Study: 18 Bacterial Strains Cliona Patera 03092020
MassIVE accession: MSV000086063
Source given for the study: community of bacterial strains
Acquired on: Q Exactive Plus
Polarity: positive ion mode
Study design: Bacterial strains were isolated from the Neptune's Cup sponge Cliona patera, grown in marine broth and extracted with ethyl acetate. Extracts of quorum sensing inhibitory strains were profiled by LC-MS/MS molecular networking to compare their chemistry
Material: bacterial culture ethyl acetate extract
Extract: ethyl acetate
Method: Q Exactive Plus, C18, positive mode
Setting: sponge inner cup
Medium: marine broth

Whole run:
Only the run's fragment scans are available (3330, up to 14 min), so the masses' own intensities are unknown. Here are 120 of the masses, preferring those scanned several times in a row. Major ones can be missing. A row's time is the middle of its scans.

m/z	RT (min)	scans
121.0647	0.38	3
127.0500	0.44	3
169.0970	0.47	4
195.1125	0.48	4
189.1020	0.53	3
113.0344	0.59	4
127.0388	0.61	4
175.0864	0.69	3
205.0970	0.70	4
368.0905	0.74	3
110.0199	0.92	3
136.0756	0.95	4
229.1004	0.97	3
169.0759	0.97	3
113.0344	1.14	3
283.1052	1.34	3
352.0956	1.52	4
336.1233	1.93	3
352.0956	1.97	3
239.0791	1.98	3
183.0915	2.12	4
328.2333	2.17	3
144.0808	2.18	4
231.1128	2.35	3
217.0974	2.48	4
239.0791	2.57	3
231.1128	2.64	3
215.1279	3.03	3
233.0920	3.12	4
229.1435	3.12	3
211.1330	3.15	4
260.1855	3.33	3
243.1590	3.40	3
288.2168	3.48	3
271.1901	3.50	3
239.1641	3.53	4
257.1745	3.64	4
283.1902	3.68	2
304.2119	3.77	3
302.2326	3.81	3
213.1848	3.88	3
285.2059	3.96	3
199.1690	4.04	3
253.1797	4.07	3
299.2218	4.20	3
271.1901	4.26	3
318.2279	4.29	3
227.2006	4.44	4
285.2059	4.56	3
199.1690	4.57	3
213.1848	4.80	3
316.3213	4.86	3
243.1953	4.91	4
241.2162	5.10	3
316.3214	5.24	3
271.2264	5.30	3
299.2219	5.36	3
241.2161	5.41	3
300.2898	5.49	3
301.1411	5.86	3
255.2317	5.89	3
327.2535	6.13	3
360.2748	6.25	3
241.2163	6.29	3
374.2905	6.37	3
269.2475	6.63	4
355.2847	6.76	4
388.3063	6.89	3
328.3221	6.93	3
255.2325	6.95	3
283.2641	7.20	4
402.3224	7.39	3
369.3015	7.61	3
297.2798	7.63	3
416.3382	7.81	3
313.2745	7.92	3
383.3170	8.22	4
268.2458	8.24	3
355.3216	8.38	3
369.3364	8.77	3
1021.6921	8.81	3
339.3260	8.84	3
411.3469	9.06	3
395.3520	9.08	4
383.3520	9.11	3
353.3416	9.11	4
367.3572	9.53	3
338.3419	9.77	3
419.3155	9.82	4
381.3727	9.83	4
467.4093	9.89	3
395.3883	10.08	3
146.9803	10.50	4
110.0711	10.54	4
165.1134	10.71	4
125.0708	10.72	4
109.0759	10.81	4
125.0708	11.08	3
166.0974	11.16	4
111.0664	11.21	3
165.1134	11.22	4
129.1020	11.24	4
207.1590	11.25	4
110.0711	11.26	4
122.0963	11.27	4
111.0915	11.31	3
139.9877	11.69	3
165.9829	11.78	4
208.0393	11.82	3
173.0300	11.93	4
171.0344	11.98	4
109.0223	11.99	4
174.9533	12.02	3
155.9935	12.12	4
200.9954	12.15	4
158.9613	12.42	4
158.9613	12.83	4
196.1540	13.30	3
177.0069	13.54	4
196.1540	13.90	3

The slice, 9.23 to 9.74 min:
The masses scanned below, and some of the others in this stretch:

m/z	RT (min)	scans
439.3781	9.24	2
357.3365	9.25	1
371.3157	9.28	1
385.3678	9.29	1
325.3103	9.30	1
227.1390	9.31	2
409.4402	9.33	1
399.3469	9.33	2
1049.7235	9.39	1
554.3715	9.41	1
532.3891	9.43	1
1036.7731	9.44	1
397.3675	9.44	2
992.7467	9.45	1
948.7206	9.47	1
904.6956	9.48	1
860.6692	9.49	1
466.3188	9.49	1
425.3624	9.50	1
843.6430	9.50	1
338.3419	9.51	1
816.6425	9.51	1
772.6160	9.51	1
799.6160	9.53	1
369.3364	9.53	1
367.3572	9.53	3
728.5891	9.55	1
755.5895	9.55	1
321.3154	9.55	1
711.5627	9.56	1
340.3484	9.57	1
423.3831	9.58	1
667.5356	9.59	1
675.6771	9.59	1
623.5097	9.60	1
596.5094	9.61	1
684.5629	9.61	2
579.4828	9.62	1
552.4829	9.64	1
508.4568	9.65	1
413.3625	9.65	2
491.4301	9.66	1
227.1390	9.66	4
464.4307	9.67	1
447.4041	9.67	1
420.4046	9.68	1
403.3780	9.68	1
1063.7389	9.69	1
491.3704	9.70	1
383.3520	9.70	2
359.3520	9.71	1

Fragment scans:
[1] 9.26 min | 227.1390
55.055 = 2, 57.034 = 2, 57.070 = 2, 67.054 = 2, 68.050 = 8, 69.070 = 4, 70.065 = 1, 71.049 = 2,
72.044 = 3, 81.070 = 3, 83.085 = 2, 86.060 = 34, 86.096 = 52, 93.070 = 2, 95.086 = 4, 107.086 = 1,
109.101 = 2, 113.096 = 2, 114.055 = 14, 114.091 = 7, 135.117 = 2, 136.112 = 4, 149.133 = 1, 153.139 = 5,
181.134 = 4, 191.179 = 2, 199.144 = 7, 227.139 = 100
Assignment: C11H18N2O3, [M+H]+: cyclo(L-Leu-L-4-Hyp) or an isomer (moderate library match). CC(C)CC1NC(=O)C2CC(O)CN2C1=O. (Organic acids and derivatives > Carboxylic acids and derivatives)

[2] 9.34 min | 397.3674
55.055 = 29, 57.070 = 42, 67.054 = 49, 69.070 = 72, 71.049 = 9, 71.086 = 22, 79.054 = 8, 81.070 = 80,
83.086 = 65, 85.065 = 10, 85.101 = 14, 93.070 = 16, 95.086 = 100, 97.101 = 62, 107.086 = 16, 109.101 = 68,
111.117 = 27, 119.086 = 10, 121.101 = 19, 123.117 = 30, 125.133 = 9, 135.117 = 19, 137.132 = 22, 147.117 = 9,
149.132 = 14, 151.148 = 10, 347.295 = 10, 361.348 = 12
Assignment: The ion is C25H49O3+. Estimated probability 1.00.

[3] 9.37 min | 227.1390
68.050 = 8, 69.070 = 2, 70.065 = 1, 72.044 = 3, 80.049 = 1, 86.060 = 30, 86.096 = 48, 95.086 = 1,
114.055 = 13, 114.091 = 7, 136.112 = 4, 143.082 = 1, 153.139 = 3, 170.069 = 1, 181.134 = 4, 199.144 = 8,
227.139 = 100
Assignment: cyclo(L-Leu-L-4-Hyp), C11H18N2O3, [M+H]+, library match (level 2). SMILES CC(C)CC1NC(=O)C2CC(O)CN2C1=O Isomers are not excluded. Compound class: Organic acids and derivatives > Carboxylic acids and derivatives.

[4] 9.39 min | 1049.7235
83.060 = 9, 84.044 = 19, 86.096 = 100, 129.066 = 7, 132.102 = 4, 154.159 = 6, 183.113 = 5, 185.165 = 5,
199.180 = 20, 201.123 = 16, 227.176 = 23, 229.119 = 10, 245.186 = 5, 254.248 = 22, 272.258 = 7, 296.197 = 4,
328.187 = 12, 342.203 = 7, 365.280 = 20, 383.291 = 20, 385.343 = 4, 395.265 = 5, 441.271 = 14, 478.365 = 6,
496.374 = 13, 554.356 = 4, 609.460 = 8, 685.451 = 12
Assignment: Ion C54H97N8O12+, likely [M+H]+ of C54H96N8O12; structure open. Estimated probability 0.94. Class: Peptidomimetics.

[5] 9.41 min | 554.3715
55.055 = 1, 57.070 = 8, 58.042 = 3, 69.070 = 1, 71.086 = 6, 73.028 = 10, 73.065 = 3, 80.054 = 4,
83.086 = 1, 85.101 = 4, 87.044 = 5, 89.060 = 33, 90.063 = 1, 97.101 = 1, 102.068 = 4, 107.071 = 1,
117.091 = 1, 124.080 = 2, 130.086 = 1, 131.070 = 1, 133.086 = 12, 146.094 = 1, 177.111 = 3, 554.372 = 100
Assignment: By mass alone: 133.086 C6H13O3+, 89.060 C4H9O2+, 73.028 C3H5O2+, 71.086 C5H11+, 57.070 C4H9+. Possible markers: 133.086 (polyethylene glycol unit), 89.060 (polyethylene glycol unit). Ranked ion formulas (unconfirmed): C27H56NO8S+ 0.08.

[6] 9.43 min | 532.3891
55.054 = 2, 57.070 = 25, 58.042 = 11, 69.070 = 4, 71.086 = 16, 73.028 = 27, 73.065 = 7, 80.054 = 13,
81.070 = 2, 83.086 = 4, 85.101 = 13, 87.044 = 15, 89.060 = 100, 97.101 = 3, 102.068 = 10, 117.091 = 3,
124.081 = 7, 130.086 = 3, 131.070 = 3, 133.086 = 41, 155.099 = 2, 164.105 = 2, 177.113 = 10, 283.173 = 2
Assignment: Ion formula probably C34H50N3O2+. Estimated probability 0.55.

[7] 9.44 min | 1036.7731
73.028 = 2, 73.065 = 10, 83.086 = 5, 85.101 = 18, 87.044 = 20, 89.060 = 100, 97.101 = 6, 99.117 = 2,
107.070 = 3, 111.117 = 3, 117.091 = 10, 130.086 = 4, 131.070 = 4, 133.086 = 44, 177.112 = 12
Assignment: Ion C52H110NO18+, likely [M+NH4]+ of C52H106O18; structure open. Estimated probability 0.84.
Ranked candidates for C52H106O18 [M+NH4]+:
- CCCCCCCCCCCCCCCCCCOCCOCCOCCOCCOCCOCCOCCOCCOCCOCCOCCOCCOCCOCCOCCOCCOCCO 0.48
- none of these 0.52

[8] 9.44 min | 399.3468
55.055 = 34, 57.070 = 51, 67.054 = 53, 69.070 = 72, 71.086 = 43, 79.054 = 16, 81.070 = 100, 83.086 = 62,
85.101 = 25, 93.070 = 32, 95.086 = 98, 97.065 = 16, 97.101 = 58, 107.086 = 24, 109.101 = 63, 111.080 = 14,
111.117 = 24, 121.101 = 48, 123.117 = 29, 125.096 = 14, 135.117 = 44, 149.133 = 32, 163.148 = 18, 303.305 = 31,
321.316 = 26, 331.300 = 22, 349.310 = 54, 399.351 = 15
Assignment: Ion C24H47O4+, likely [M+H]+ of C24H46O4; structure open. Estimated probability 0.96. Class: Fatty Acyls.
Ranked candidates for C24H46O4 [M+H]+:
- Tetracosanedioic acid, O=C(O)CCCCCCCCCCCCCCCCCCCCCCC(=O)O 0.50
- none of these 0.50

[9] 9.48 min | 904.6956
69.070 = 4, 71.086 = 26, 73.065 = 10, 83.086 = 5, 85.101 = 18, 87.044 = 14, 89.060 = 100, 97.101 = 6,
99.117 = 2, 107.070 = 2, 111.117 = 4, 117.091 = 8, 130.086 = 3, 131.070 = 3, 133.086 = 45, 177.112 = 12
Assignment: Ion C46H98NO15+, likely [M+NH4]+ of C46H94O15; structure open. Estimated probability 0.95. Class: Organooxygen compounds.
Ranked candidates for C46H94O15 [M+NH4]+:
- CCCCCCCCCCCCCCCCCCOCCOCCOCCOCCOCCOCCOCCOCCOCCOCCOCCOCCOCCOCCO 0.49
- none of these 0.51

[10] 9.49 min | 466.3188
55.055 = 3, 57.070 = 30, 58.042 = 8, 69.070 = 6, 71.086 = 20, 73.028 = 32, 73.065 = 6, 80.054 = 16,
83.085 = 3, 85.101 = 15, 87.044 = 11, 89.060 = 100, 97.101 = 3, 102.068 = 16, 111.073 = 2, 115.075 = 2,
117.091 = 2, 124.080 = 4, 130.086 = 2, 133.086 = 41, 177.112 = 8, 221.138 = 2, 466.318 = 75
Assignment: By mass alone: 133.086 C6H13O3+, 89.060 C4H9O2+, 73.028 C3H5O2+, 71.086 C5H11+, 57.070 C4H9+. Possible markers: 133.086 (polyethylene glycol unit), 89.060 (polyethylene glycol unit). Ranked ion formulas (unconfirmed): C23H48NO6S+ 0.27.

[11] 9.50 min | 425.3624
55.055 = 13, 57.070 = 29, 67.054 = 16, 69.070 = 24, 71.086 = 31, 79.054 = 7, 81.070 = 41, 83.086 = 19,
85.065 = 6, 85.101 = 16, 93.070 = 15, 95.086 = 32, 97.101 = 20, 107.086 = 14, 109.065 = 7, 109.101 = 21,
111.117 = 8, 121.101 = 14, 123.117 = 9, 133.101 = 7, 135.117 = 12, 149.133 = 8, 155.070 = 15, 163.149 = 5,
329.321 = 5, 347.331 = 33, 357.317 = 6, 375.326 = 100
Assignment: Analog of MG 24:1; mass difference -16.0313, -CH4. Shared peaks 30, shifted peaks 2. Likely C26H48O4, observed as [M+H]+. The link is tentative.

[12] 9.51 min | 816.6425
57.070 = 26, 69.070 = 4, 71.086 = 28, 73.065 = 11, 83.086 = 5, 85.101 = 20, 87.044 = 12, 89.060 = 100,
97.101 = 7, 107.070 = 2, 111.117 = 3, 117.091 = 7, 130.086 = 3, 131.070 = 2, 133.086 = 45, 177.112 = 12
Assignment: Ion C42H90NO13+, likely [M+NH4]+ of C42H86O13; structure open. Estimated probability 0.98. Class: Organooxygen compounds.
Ranked candidates for C42H86O13 [M+NH4]+:
- CCCCCCCCCCCCCCCCCCOCCOCCOCCOCCOCCOCCOCCOCCOCCOCCOCCOCCO 0.49
- none of these 0.51

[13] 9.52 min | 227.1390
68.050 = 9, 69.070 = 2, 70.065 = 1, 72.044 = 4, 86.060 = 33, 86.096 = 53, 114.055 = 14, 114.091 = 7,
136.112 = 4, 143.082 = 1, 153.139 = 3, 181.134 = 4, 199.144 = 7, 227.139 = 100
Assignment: C11H18N2O3, seen as [M+H]+. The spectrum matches cyclo(L-Leu-L-4-Hyp), CC(C)CC1NC(=O)C2CC(O)CN2C1=O (MSI level 2). Regioisomers cannot be ruled out by MS2. Class: Carboxylic acids and derivatives.

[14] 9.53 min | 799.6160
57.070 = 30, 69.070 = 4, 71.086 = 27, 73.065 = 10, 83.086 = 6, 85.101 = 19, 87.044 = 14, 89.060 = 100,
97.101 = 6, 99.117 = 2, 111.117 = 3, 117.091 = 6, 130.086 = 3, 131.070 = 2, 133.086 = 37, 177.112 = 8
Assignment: Comes out with scan 12, and the two masses fit one molecule, C42H86O13, as [M+NH4]+ there and [M+H]+ here. [M+H]+ of C42H86O13; a weak lead is CCCCCCCCCCCCCCCCCCOCCOCCOCCOCCOCCOCCOCCOCCOCCOCCOCCOCCO or something close to it. Estimated probability 0.50. Class: Organooxygen compounds.
Ranked candidates for C42H86O13 [M+H]+:
- CCCCCCCCCCCCCCCCCCOCCOCCOCCOCCOCCOCCOCCOCCOCCOCCOCCOCCO 0.35
- CC(CCC(COCCOCCOCCOCCOCCOCCOCCOCCOCCOCCOCCOCCO)C(C)CC(C)(C)C)CC(C)(C)C 0.04
- none of these 0.61

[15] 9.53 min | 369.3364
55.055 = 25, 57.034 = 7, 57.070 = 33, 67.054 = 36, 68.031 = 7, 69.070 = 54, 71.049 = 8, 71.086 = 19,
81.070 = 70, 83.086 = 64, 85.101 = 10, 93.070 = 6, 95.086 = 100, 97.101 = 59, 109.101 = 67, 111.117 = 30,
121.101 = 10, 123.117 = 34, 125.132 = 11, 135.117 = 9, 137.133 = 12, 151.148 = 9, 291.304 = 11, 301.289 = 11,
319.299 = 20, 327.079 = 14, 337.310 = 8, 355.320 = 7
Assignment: The ion is C23H45O3+. Estimated probability 1.00.

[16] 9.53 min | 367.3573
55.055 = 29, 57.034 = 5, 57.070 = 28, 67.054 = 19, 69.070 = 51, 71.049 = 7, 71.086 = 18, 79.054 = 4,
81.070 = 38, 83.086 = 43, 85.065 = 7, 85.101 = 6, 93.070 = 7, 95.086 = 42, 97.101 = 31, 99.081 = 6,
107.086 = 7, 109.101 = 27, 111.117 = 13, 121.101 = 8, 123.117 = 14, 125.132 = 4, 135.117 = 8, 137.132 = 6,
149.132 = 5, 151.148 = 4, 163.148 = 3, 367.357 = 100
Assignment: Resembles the [M+H]+ spectrum of FA 22:1 (m/z 339.3258); the precursor differs by +C2H4. 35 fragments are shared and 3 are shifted. Likely C24H46O2, observed as [M+H]+. Likely change: C2H4 more (chain two carbons longer, or two methyls).

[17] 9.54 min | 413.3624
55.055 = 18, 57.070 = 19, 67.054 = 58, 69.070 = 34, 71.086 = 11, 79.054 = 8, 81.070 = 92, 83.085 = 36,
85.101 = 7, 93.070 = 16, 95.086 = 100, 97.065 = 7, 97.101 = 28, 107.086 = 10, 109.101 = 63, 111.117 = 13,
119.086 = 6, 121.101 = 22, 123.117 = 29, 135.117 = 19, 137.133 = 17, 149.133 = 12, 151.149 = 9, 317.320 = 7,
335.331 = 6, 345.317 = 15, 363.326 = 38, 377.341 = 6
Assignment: Ion C25H49O4+, likely [M+H]+ of C25H48O4; structure open. Estimated probability 0.95. Class: Fatty Acyls.
Ranked candidates for C25H48O4 [M+H]+:
- Pentacosanedioic acid, O=C(O)CCCCCCCCCCCCCCCCCCCCCCCC(=O)O 0.44
- 2,2,4-tri(propan-2-yl)hexadecanedioic acid, CC(C)C(CCCCCCCCCCCC(=O)O)CC(C(=O)O)(C(C)C)C(C)C 0.03
- none of these 0.53

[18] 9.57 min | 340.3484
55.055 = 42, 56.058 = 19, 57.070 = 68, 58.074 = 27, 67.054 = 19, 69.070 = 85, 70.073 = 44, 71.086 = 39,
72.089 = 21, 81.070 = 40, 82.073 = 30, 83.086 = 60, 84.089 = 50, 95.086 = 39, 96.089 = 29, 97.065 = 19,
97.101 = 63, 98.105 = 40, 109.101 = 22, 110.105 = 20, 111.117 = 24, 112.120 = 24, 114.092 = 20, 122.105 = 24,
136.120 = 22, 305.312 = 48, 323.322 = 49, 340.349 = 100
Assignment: Neutral losses: NH3 to 323.322, H2O + NH3 to 305.312. Tentatively the lipid FA 22:1 amide (C22H43NO, [M+H]+). The selected precursor is its M+2 isotope peak. Estimated probability 0.85.

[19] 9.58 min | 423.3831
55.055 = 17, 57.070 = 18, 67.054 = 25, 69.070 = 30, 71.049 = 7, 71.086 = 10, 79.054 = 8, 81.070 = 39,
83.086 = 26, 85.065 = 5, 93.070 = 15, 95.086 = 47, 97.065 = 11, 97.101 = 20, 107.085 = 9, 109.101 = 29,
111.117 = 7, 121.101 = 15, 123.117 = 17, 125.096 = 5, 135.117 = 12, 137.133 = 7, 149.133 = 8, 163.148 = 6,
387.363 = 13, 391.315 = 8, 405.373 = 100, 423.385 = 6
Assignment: The ion is C27H51O3+. Estimated probability 0.98. Class: Fatty Acyls.

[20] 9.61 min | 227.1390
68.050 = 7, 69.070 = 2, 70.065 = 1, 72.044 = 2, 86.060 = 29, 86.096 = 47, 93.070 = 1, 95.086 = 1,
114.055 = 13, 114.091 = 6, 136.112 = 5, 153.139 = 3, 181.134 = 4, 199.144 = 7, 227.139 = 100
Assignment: Level 2: cyclo(L-Leu-L-4-Hyp) | C11H18N2O3 | [M+H]+ | CC(C)CC1NC(=O)C2CC(O)CN2C1=O Regioisomers cannot be ruled out by MS2. Class: Organic acids and derivatives / Carboxylic acids and derivatives.

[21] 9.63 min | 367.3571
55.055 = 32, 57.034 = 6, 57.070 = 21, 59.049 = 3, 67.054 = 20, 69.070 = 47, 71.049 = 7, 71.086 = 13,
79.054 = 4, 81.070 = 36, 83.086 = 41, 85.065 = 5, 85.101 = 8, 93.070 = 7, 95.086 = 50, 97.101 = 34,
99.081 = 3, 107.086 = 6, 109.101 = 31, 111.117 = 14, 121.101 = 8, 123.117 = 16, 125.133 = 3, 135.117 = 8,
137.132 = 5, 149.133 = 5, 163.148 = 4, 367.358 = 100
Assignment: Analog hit: FA 22:1 | [M+H]+ | delta +28.0313 | +C2H4. 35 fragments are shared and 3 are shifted. That gives C24H46O2 ([M+H]+). Likely change: C2H4 more (chain two carbons longer, or two methyls).

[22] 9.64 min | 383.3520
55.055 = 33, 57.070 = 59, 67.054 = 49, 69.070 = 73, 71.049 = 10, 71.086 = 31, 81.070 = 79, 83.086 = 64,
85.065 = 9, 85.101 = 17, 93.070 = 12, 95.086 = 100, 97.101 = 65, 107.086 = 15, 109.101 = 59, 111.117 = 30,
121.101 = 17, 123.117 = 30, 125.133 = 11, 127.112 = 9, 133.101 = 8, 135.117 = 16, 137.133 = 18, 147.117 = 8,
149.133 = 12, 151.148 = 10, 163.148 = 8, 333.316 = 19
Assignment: The ion is C24H47O3+. Estimated probability 1.00. Class: Fatty Acyls.

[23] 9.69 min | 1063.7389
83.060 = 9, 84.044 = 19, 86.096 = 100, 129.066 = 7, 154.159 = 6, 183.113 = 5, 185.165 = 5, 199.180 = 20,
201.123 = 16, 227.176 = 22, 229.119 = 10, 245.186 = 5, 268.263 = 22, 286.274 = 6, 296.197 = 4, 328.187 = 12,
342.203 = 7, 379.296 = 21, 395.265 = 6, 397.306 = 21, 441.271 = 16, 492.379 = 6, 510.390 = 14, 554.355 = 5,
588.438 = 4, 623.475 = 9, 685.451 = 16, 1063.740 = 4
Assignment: By mass alone: 154.159 C10H20N+, 129.066 C5H9N2O2+, 86.096 C5H12N+, 84.044 C4H6NO+, 83.060 C4H7N2+. Possible markers: 86.096 (leucine or isoleucine immonium), 84.044 (glutamate or glutamine fragment).

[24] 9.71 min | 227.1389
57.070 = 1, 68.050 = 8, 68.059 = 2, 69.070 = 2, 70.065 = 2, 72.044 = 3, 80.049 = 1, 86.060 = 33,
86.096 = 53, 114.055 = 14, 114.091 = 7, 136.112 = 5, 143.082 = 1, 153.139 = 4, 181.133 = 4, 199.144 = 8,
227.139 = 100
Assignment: Putatively cyclo(L-Leu-L-4-Hyp) (C11H18N2O3, [M+H]+): CC(C)CC1NC(=O)C2CC(O)CN2C1=O Isomers are not excluded. Compound class: Organic acids and derivatives / Carboxylic acids and derivatives.

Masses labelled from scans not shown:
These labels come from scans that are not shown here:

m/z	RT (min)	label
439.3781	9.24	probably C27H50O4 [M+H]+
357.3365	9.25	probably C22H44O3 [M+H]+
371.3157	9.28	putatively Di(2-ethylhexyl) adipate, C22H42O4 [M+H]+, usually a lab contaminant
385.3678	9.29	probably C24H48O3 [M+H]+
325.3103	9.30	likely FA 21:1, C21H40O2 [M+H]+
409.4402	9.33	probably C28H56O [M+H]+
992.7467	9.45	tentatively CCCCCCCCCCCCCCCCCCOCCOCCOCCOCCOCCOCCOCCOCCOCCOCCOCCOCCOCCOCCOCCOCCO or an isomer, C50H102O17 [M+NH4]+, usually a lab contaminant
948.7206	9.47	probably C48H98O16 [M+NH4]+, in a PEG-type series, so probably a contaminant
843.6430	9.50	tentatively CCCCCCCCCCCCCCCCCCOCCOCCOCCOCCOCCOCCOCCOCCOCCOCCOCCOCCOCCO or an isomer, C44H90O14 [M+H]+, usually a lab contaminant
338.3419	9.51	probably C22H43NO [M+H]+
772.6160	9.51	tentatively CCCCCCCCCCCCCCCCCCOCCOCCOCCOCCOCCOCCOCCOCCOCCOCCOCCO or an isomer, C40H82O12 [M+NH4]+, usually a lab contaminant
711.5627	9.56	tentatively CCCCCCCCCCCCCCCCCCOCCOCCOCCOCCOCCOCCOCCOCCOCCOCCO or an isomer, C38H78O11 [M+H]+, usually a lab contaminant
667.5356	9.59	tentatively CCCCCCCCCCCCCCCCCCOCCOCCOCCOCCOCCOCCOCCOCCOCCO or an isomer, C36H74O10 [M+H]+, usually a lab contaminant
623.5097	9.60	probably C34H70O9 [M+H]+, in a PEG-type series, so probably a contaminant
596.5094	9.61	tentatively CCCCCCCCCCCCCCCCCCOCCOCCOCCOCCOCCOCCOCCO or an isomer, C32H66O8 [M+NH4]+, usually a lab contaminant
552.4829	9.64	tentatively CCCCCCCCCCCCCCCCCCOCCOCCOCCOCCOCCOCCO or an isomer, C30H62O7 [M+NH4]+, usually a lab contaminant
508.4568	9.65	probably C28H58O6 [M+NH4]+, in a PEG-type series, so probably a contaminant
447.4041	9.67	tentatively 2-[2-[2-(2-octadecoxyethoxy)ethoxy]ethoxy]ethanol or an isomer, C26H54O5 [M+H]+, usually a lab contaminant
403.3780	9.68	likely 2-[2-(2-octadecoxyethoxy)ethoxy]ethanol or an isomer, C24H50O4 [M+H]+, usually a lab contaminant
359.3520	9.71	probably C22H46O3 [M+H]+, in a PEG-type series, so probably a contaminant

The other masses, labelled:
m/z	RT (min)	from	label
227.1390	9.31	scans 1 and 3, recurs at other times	putatively cyclo(L-Leu-L-4-Hyp) or an isomer, C11H18N2O3 [M+H]+ (perhaps background, or a peak's tail)
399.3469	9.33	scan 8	probably C24H46O4 [M+H]+
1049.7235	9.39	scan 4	probably C54H96N8O12 [M+H]+
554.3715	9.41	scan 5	unknown
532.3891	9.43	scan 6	tentatively C34H50N3O2+
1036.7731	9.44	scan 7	probably C52H106O18 [M+NH4]+, in a PEG-type series, so probably a contaminant
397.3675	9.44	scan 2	C25H49O3+
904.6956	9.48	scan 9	probably C46H94O15 [M+NH4]+, in a PEG-type series, so probably a contaminant
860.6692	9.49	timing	probably [M+NH4]+ of the molecule that gives 843.6430 (C44H90O14), usually a lab contaminant
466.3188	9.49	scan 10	unknown
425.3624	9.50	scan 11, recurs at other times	probably C26H48O4 [M+H]+ (perhaps background, or a peak's tail)
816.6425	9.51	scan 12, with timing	probably [M+NH4]+ of the molecule that gives 799.6160 (C42H86O13), usually a lab contaminant
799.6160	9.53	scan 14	tentatively CCCCCCCCCCCCCCCCCCOCCOCCOCCOCCOCCOCCOCCOCCOCCOCCOCCOCCO or an isomer, C42H86O13 [M+H]+, usually a lab contaminant
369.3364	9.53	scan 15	C23H45O3+
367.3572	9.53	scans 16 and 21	probably C24H46O2 [M+H]+
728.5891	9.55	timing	probably [M+NH4]+ of the molecule that gives 711.5627 (C38H78O11), usually a lab contaminant
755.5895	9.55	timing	probably [M+H]+ of the molecule that gives 772.6160 (C40H82O12), usually a lab contaminant
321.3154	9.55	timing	probably [M+H-NH3]+ of the molecule that gives 338.3419 (C22H43NO)
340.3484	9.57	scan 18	perhaps an isotope peak of C22H44NO+
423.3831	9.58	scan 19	C27H51O3+
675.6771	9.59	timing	probably [2M+H]+ of the molecule that gives 338.3419 (C22H43NO)
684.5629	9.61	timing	probably [M+NH4]+ of the molecule that gives 667.5356 (C36H74O10), usually a lab contaminant
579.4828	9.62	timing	probably [M+H]+ of the molecule that gives 596.5094 (tentatively CCCCCCCCCCCCCCCCCCOCCOCCOCCOCCOCCOCCOCCO or an isomer), usually a lab contaminant
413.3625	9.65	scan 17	probably C25H48O4 [M+H]+
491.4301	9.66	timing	probably [M+H]+ of the molecule that gives 508.4568 (C28H58O6), in a PEG-type series, so probably a contaminant
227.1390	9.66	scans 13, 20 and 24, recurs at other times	putatively cyclo(L-Leu-L-4-Hyp) or an isomer, C11H18N2O3 [M+H]+ (perhaps background, or a peak's tail)
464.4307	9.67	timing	probably [M+NH4]+ of the molecule that gives 447.4041 (C26H54O5), usually a lab contaminant
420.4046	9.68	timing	probably [M+NH4]+ of the molecule that gives 403.3780 (likely 2-[2-(2-octadecoxyethoxy)ethoxy]ethanol or an isomer), usually a lab contaminant
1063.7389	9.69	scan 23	unknown
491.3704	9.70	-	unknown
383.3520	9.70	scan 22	C24H47O3+

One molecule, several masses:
- At 9.50 min, 2 masses probably come from one molecule, tentatively CCCCCCCCCCCCCCCCCCOCCOCCOCCOCCOCCOCCOCCOCCOCCOCCOCCOCCOCCO or an isomer (C44H90O14), usually a lab contaminant: 843.6430 [M+H]+ and 860.6692 [M+NH4]+.
- At 9.51 min, 3 masses probably come from one molecule, C22H43NO: 338.3419 [M+H]+, 675.6771 [2M+H]+ and 321.3154 [M+H-NH3]+.
- At 9.51 min, 2 masses probably come from one molecule, tentatively CCCCCCCCCCCCCCCCCCOCCOCCOCCOCCOCCOCCOCCOCCOCCOCCOCCO or an isomer (C40H82O12), usually a lab contaminant: 772.6160 [M+NH4]+ and 755.5895 [M+H]+.
- At 9.53 min, 2 masses probably come from one molecule, tentatively CCCCCCCCCCCCCCCCCCOCCOCCOCCOCCOCCOCCOCCOCCOCCOCCOCCOCCO or an isomer (C42H86O13), usually a lab contaminant: 799.6160 [M+H]+ and 816.6425 [M+NH4]+.
- At 9.56 min, 2 masses probably come from one molecule, tentatively CCCCCCCCCCCCCCCCCCOCCOCCOCCOCCOCCOCCOCCOCCOCCOCCO or an isomer (C38H78O11), usually a lab contaminant: 711.5627 [M+H]+ and 728.5891 [M+NH4]+.
- At 9.59 min, 2 masses probably come from one molecule, tentatively CCCCCCCCCCCCCCCCCCOCCOCCOCCOCCOCCOCCOCCOCCOCCO or an isomer (C36H74O10), usually a lab contaminant: 667.5356 [M+H]+ and 684.5629 [M+NH4]+.
- At 9.61 min, 2 masses probably come from one molecule, tentatively CCCCCCCCCCCCCCCCCCOCCOCCOCCOCCOCCOCCOCCO or an isomer (C32H66O8), usually a lab contaminant: 596.5094 [M+NH4]+ and 579.4828 [M+H]+.
- At 9.65 min, 2 masses probably come from one molecule, C28H58O6, in a PEG-type series, so probably a contaminant: 508.4568 [M+NH4]+ and 491.4301 [M+H]+.
- At 9.67 min, 2 masses probably come from one molecule, tentatively 2-[2-[2-(2-octadecoxyethoxy)ethoxy]ethoxy]ethanol or an isomer (C26H54O5), usually a lab contaminant: 447.4041 [M+H]+ and 464.4307 [M+NH4]+.
- At 9.68 min, 2 masses probably come from one molecule, likely 2-[2-(2-octadecoxyethoxy)ethoxy]ethanol or an isomer (C24H50O4), usually a lab contaminant: 403.3780 [M+H]+ and 420.4046 [M+NH4]+.